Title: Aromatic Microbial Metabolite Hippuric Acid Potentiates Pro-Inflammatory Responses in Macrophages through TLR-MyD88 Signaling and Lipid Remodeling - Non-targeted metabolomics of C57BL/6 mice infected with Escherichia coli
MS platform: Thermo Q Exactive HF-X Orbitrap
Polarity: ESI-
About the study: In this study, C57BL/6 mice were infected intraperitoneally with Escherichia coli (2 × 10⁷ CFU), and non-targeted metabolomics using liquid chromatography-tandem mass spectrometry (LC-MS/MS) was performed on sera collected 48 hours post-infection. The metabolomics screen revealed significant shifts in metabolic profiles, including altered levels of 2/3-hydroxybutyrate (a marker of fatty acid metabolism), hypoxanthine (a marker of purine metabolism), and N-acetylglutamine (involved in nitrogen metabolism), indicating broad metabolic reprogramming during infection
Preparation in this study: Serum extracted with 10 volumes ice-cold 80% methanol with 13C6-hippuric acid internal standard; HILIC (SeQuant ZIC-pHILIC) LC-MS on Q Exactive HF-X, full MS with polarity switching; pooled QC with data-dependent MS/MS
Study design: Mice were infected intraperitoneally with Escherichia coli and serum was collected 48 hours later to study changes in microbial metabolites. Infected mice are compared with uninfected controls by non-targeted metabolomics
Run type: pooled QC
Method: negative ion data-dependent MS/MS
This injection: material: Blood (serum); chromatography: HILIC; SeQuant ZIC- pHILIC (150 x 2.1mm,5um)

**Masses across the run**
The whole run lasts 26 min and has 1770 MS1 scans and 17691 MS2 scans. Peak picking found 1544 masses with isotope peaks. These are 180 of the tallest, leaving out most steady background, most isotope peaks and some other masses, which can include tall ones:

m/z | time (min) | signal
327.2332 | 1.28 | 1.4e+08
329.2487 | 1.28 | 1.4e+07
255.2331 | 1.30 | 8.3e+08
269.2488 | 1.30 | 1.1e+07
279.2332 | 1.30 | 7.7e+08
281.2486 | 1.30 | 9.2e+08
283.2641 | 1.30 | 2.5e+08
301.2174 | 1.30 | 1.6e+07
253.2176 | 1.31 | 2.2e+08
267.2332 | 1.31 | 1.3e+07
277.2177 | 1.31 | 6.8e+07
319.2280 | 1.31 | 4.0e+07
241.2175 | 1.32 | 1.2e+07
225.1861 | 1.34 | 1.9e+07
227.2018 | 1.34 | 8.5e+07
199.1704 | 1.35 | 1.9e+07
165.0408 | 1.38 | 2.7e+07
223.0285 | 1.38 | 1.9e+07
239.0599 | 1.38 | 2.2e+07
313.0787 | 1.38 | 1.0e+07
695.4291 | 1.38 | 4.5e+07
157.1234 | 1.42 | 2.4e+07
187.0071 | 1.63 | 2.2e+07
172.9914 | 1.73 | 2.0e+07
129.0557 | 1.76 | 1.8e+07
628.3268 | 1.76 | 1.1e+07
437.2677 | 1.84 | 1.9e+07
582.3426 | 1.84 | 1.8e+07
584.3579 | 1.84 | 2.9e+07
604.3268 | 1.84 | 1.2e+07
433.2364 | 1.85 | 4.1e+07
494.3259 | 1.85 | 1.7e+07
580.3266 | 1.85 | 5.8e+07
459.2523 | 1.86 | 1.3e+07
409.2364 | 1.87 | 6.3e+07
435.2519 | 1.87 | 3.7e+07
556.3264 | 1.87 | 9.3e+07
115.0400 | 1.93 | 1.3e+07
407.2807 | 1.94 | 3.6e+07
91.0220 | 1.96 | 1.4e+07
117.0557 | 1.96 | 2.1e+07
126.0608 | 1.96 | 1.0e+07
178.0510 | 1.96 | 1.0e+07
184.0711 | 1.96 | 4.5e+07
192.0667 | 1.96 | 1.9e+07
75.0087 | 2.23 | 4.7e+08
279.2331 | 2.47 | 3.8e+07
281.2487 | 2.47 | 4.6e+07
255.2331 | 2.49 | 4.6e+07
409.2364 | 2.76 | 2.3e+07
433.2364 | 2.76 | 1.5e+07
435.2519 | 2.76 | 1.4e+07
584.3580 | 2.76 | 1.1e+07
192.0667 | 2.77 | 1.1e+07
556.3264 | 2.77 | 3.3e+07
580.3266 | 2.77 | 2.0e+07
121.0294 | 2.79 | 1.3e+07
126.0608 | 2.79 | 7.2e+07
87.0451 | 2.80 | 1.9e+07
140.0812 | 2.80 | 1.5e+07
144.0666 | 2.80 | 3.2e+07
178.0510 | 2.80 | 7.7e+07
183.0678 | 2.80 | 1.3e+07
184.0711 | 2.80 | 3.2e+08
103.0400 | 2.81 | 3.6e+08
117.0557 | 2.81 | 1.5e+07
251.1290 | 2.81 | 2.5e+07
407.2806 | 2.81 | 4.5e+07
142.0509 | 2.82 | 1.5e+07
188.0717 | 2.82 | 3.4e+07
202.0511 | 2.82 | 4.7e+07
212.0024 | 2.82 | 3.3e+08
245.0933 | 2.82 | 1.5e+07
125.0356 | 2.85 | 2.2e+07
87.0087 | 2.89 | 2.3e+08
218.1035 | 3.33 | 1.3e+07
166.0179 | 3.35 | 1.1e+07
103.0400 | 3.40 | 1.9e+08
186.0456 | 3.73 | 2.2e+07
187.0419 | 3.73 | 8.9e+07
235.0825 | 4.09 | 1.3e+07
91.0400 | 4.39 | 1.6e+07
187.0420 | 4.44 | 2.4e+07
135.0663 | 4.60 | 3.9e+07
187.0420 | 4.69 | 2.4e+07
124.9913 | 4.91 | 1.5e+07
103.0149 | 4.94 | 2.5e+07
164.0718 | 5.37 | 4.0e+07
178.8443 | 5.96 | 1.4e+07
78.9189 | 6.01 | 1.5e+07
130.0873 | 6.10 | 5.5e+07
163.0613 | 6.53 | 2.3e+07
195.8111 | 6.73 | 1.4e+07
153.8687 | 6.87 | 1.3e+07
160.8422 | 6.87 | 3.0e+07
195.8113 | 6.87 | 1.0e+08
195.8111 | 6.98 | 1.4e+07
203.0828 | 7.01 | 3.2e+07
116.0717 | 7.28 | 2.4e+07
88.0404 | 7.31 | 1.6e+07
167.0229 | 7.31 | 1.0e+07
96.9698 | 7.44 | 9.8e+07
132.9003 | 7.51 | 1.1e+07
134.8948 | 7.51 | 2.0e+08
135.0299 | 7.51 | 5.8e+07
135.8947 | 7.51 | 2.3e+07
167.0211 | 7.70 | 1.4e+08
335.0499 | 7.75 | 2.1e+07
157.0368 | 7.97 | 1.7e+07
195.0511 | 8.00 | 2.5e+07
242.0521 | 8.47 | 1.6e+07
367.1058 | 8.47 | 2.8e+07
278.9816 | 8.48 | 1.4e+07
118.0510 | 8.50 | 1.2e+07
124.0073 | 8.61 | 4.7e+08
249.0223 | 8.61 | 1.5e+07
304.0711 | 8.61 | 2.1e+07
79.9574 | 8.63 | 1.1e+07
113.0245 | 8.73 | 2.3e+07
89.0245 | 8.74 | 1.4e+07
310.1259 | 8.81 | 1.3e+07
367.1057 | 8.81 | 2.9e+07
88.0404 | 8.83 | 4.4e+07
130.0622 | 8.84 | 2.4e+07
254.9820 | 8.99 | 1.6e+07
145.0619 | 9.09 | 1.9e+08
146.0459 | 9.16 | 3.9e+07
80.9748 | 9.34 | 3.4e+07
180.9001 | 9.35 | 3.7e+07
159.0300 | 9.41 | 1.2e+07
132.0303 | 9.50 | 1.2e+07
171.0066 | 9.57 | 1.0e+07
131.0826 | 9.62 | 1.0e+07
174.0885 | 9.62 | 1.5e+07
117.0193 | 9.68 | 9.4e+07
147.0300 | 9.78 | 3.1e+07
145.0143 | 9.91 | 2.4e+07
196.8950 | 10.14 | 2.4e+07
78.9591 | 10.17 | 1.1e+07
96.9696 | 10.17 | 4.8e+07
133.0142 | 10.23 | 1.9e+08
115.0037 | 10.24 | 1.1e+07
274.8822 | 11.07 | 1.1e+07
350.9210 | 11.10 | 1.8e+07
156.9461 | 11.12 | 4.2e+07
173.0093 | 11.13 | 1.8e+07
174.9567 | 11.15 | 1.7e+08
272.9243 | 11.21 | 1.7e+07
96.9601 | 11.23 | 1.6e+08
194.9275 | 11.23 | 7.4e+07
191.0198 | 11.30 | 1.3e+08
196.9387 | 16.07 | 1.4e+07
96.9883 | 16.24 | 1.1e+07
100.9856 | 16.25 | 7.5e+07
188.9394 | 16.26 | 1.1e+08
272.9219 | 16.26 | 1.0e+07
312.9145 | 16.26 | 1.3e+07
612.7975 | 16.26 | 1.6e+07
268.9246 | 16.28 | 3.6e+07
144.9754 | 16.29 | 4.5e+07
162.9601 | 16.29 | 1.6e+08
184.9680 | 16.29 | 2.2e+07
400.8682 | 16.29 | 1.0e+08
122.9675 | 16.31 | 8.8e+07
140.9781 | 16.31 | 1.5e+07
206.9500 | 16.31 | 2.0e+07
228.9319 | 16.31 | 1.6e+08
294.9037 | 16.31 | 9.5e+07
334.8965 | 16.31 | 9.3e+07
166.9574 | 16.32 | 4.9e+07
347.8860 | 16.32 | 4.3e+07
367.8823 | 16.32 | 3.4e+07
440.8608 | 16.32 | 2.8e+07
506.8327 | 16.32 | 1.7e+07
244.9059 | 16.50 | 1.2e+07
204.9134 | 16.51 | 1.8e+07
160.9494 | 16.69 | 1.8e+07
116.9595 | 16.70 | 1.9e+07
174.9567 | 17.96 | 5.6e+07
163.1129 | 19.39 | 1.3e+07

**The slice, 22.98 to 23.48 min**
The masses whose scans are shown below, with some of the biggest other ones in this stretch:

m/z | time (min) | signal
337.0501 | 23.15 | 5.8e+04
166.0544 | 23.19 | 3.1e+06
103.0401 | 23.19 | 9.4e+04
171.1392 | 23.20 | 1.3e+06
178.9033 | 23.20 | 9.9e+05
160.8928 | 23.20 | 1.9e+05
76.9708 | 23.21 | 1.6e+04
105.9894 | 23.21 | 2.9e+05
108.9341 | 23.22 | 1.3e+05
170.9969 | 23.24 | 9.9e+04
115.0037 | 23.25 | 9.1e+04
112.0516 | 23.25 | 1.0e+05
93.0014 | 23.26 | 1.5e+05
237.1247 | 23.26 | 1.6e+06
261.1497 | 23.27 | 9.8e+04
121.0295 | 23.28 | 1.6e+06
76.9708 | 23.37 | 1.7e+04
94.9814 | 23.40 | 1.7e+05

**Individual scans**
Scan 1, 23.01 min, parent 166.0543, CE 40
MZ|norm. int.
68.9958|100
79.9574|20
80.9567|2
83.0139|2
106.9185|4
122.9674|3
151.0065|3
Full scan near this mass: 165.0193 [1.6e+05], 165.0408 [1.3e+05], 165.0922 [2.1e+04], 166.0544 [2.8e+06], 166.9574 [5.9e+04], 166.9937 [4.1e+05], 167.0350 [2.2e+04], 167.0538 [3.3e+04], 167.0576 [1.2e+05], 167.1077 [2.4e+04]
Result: Tentative composition C5H12NO3S-. This scan alone may not settle the call. Some main peaks are unassigned, so the spectrum may be mixed.

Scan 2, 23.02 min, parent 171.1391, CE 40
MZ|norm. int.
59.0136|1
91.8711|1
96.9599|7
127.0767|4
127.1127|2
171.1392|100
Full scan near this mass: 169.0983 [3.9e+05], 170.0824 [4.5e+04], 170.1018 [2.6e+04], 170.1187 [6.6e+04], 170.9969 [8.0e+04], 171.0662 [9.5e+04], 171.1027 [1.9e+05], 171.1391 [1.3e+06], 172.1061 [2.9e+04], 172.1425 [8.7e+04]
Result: Ion C10H19O2-, likely [M-H]- of C10H20O2; structure open.

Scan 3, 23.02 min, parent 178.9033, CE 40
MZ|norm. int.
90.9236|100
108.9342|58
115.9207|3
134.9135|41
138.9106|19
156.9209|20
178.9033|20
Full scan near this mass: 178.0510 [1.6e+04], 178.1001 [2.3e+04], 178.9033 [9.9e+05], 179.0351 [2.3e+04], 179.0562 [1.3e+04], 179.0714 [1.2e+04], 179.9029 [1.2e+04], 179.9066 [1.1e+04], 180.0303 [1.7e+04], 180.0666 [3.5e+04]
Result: Reads as inorganic or metal-containing ion.

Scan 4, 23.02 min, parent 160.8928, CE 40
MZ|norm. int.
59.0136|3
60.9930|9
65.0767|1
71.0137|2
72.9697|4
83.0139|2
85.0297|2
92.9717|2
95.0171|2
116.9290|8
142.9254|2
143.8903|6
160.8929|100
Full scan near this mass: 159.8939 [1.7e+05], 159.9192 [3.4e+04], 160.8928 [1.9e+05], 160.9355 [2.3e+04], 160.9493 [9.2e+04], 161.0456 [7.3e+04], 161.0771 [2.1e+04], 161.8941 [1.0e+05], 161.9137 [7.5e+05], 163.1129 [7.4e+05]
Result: Unassigned. The spectrum may be mixed.

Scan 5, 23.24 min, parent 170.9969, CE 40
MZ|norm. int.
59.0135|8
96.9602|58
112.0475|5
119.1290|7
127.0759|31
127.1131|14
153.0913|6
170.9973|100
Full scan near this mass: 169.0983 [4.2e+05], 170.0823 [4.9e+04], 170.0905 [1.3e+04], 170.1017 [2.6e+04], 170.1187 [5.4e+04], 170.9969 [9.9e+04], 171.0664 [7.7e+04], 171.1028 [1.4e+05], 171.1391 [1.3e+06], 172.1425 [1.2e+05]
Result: Ion formula C3H7O6S-; adduct and structure open. Class: Organic sulfuric acids and derivatives.
Annotated peaks:
170.9973 precursor
96.9602 HO4S-
59.0135 C2H3O2-

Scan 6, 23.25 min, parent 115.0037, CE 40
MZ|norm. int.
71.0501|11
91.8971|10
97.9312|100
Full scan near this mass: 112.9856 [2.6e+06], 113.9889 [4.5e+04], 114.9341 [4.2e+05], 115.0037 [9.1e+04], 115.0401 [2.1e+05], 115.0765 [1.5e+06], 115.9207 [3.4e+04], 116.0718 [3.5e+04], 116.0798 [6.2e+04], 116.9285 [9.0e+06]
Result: Ion formula C4H3O4-; adduct and structure open. The spectrum may be mixed.

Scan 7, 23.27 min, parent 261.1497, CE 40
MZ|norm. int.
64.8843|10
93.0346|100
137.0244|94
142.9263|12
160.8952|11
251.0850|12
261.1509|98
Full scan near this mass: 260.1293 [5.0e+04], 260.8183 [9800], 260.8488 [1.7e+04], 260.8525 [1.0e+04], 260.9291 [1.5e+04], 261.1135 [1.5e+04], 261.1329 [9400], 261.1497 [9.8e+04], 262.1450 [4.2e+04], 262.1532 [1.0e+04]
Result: Tentatively Homosalate, CC1CC(OC(=O)c2ccccc2O)CC(C)(C)C1 or a related isomer (C16H22O3, [M-H]-). Class: Benzene and substituted derivatives.
Candidates for C16H22O3 [M-H]-, with the chance of each:
Homosalate, CC1CC(OC(=O)c2ccccc2O)CC(C)(C)C1 (0.46)
other (0.54)
Annotated peaks:
261.1509 precursor
137.0244 C7H5O3-
93.0346 C6H5O-

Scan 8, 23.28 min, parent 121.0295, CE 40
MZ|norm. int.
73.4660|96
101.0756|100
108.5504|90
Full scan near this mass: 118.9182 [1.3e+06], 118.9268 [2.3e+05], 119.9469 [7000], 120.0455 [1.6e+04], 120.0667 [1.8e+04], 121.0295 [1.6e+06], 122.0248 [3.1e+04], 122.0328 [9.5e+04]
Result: Tentative composition C7H5O2-. Possibly formed in the source. Some main peaks are unassigned, so the spectrum may be mixed.

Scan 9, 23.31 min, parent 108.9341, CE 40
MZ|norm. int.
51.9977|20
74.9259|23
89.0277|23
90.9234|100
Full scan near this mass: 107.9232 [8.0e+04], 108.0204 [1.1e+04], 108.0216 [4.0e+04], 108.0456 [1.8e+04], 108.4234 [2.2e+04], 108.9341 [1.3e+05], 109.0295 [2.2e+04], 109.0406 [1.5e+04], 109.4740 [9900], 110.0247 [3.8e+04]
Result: Reads as inorganic or metal-containing ion.

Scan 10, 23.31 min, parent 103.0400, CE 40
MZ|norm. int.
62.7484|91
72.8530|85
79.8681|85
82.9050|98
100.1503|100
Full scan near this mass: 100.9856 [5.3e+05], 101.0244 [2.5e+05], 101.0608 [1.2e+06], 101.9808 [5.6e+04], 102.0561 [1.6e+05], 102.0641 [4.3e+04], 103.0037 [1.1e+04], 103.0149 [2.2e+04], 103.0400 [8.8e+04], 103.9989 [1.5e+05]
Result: Tentative composition C4H7O3-. This ion alone may not settle the call. Some main peaks are unassigned, so the spectrum may be mixed.

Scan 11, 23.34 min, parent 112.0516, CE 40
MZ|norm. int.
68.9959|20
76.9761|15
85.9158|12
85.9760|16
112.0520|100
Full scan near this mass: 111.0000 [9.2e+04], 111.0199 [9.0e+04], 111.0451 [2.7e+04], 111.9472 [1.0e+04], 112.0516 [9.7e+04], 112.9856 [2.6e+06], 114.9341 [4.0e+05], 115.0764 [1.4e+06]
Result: Tentative composition C4H6N3O-.

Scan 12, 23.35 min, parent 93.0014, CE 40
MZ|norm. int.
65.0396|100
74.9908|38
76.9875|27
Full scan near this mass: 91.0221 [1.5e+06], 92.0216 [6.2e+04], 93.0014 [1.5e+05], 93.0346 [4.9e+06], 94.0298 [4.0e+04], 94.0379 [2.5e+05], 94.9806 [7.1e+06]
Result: Tentative composition C2H5O2S-. This ion alone may not settle the call. The spectrum may be mixed.

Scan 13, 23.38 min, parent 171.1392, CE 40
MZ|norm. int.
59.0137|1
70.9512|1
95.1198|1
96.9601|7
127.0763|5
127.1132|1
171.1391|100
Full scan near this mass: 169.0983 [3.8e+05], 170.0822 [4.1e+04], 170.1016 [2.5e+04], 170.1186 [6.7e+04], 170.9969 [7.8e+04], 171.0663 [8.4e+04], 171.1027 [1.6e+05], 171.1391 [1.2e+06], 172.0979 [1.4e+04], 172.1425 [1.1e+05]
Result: Ion C10H19O2-, likely [M-H]- of C10H20O2; structure open.

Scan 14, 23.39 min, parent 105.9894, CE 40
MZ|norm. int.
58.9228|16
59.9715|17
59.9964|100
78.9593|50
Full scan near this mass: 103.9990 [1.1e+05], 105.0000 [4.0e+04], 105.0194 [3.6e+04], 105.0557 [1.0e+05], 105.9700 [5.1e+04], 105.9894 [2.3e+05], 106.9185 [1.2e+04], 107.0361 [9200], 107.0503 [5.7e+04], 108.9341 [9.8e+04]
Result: Reads as inorganic or metal-containing ion.

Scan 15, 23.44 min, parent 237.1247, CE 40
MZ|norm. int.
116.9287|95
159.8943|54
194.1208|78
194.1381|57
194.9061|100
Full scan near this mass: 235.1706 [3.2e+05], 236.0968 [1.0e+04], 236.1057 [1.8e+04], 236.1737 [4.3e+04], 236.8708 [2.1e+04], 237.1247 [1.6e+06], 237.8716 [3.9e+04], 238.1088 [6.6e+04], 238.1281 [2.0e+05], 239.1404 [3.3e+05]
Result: Ion C12H17N2O3-, likely [M-H]- of C12H18N2O3; structure open. Some main peaks are unassigned, so the spectrum may be mixed.

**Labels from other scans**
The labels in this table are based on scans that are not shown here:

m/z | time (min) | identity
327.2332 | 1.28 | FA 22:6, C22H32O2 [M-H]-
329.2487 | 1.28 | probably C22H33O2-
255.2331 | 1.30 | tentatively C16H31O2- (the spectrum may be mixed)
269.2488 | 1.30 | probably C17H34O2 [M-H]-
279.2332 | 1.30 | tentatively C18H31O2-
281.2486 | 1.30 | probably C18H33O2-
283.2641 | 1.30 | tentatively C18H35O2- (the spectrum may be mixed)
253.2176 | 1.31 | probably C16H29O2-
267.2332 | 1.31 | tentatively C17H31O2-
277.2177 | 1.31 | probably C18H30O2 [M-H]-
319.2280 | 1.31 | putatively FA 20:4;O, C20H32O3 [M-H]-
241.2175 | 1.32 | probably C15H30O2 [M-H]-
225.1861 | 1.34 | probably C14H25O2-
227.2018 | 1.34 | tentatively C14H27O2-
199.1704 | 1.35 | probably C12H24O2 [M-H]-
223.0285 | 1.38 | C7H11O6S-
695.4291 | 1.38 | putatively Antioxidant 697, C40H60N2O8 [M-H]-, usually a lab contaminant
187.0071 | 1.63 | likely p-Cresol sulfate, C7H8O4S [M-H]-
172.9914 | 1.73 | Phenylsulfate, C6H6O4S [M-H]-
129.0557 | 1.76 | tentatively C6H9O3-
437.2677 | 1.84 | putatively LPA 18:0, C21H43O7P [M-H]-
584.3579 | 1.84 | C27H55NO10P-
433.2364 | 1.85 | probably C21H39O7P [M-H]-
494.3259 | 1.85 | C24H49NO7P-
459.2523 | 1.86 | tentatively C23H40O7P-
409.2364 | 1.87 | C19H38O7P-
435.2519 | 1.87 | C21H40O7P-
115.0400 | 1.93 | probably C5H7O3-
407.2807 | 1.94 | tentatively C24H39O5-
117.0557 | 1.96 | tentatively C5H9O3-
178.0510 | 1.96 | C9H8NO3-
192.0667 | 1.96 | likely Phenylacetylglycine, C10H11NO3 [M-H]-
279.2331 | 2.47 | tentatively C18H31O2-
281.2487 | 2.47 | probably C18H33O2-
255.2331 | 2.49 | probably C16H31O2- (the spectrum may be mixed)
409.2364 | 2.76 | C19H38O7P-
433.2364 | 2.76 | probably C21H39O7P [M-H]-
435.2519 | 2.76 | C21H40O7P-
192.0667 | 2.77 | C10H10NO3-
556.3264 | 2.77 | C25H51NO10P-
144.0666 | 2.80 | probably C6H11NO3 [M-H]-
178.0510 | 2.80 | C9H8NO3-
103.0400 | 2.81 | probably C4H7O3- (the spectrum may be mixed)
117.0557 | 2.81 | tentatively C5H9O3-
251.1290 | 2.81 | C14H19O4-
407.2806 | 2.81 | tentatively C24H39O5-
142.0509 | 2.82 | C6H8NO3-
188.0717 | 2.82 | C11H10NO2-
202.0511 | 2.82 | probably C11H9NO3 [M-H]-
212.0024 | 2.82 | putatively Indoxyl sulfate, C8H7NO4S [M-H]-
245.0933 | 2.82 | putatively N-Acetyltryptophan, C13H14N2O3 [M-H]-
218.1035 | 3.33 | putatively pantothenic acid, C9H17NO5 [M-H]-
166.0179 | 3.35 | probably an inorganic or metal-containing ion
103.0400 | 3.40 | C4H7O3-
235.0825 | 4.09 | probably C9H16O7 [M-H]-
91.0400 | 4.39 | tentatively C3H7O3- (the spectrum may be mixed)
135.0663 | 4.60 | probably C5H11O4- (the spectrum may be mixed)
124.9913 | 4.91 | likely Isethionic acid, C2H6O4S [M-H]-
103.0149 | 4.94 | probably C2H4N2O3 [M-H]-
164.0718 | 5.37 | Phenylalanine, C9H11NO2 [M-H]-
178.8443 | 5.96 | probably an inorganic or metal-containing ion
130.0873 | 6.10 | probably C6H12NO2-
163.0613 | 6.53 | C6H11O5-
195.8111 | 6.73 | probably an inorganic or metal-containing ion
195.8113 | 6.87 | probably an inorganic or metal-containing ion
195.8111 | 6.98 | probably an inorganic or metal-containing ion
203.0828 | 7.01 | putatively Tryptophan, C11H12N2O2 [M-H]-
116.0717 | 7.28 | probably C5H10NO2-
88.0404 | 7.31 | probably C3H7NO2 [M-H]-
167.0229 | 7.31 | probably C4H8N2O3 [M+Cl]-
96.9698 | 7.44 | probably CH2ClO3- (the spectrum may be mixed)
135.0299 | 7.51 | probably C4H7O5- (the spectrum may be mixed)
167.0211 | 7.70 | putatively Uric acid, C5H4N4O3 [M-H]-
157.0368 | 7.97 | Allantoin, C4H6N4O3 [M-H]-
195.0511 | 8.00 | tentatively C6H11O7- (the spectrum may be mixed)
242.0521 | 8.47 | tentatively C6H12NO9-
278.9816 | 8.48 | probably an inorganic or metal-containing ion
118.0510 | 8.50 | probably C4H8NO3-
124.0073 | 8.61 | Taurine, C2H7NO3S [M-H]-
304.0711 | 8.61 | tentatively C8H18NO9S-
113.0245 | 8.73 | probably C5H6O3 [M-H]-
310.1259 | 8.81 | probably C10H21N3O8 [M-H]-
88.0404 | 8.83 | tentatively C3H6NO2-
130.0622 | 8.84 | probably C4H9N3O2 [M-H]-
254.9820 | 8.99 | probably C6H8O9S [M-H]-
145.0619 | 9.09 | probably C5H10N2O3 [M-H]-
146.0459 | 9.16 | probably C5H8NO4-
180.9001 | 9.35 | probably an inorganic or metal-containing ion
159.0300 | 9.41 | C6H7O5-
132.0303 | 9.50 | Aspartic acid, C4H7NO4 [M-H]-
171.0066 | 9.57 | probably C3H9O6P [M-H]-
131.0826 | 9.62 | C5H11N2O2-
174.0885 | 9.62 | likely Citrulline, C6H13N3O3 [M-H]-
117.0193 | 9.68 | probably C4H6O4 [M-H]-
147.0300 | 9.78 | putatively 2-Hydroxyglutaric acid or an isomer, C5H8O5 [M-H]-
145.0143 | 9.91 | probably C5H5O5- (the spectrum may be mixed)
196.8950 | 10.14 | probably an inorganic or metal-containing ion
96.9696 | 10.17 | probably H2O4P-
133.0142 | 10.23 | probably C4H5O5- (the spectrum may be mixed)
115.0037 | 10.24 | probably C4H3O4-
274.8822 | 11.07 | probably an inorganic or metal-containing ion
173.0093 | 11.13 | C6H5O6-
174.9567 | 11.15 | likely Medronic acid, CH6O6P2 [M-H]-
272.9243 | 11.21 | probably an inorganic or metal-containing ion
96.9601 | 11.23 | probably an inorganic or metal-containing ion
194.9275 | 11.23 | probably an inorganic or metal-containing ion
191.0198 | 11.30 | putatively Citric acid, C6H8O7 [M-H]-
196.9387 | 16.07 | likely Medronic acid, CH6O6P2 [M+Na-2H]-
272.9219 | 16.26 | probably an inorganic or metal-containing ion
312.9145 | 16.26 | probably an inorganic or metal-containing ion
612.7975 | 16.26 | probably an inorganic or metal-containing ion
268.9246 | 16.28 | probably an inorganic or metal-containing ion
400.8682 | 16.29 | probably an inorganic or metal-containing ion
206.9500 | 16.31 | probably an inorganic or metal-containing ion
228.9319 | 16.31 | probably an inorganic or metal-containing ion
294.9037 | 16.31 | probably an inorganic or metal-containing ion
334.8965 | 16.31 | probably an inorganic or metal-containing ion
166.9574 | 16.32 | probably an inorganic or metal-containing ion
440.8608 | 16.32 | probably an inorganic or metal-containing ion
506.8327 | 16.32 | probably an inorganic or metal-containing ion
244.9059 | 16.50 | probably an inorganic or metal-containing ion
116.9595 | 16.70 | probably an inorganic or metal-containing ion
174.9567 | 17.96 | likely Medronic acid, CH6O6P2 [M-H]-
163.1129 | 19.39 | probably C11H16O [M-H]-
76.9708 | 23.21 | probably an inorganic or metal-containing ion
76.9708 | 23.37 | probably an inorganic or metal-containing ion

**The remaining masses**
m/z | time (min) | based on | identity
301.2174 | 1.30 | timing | probably [M-H-H2O]- of the molecule that gives 319.2280 (putatively FA 20:4;O)
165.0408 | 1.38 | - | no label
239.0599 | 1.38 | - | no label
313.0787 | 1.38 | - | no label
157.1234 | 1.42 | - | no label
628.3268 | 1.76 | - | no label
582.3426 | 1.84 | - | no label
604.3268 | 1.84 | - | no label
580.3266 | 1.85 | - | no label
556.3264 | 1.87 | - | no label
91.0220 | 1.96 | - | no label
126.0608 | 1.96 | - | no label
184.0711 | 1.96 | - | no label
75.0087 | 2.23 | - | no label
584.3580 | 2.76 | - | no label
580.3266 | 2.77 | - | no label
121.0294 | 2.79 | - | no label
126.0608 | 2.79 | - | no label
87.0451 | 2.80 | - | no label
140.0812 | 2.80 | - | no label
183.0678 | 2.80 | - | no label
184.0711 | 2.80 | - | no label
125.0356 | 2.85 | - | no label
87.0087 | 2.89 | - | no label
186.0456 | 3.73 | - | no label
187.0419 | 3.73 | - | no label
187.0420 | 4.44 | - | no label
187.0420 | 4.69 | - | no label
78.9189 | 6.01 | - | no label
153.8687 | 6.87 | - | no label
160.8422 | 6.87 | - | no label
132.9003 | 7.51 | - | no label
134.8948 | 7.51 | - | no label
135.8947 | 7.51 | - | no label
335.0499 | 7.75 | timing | probably [2M-H]- of the molecule that gives 167.0211 (putatively Uric acid)
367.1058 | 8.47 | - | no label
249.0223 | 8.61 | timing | probably [2M-H]- of the molecule that gives 124.0073 (Taurine)
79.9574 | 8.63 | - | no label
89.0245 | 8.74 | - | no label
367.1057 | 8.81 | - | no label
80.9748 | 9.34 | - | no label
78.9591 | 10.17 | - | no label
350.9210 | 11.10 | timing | probably [2M-H]- of the molecule that gives 174.9567 (likely Medronic acid)
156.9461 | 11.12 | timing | probably [M-H-H2O]- of the molecule that gives 174.9567 (likely Medronic acid)
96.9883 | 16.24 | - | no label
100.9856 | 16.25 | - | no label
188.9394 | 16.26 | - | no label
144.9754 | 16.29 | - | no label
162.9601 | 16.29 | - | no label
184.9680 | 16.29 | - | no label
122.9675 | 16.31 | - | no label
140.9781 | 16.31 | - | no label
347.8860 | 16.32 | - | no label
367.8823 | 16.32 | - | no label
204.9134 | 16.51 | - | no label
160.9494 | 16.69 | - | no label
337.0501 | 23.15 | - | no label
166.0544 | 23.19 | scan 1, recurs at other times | tentatively C5H12NO3S- (the spectrum may be mixed) (perhaps background, or a peak's tail)
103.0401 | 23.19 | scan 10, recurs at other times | tentatively C4H7O3- (the spectrum may be mixed) (perhaps background, or a peak's tail)
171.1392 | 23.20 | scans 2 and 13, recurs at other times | probably C10H20O2 [M-H]- (perhaps background, or a peak's tail)
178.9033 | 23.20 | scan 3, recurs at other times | probably an inorganic or metal-containing ion (perhaps background, or a peak's tail)
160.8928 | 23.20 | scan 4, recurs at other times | no label (perhaps background, or a peak's tail)
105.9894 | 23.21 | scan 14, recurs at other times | probably an inorganic or metal-containing ion (perhaps background, or a peak's tail)
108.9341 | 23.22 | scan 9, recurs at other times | probably an inorganic or metal-containing ion (perhaps background, or a peak's tail)
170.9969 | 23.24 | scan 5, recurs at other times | C3H7O6S- (perhaps background, or a peak's tail)
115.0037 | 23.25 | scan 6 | probably C4H3O4- (the spectrum may be mixed)
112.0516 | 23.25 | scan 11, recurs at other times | tentatively C4H6N3O- (perhaps background, or a peak's tail)
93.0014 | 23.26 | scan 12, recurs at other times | tentatively C2H5O2S- (the spectrum may be mixed) (perhaps background, or a peak's tail)
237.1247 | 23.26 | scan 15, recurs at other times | probably C12H18N2O3 [M-H]- (the spectrum may be mixed) (perhaps background, or a peak's tail)
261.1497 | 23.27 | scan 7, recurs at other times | tentatively Homosalate or an isomer, C16H22O3 [M-H]-, usually a lab contaminant (perhaps background, or a peak's tail)
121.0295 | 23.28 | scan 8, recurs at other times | tentatively C7H5O2- (the spectrum may be mixed) (perhaps background, or a peak's tail)
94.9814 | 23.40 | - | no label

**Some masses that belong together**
- At 1.31 min, 2 masses probably come from one molecule, putatively FA 20:4;O (C20H32O3): 319.2280 [M-H]- and 301.2174 [M-H-H2O]-.
- At 7.70 min, 2 masses probably come from one molecule, putatively Uric acid (C5H4N4O3): 167.0211 [M-H]- and 335.0499 [2M-H]-.
- At 8.61 min, 2 masses probably come from one molecule, Taurine (C2H7NO3S): 124.0073 [M-H]- and 249.0223 [2M-H]-.
- At 11.15 min, 3 masses probably come from one molecule, likely Medronic acid (CH6O6P2): 174.9567 [M-H]-, 156.9461 [M-H-H2O]- and 350.9210 [2M-H]-.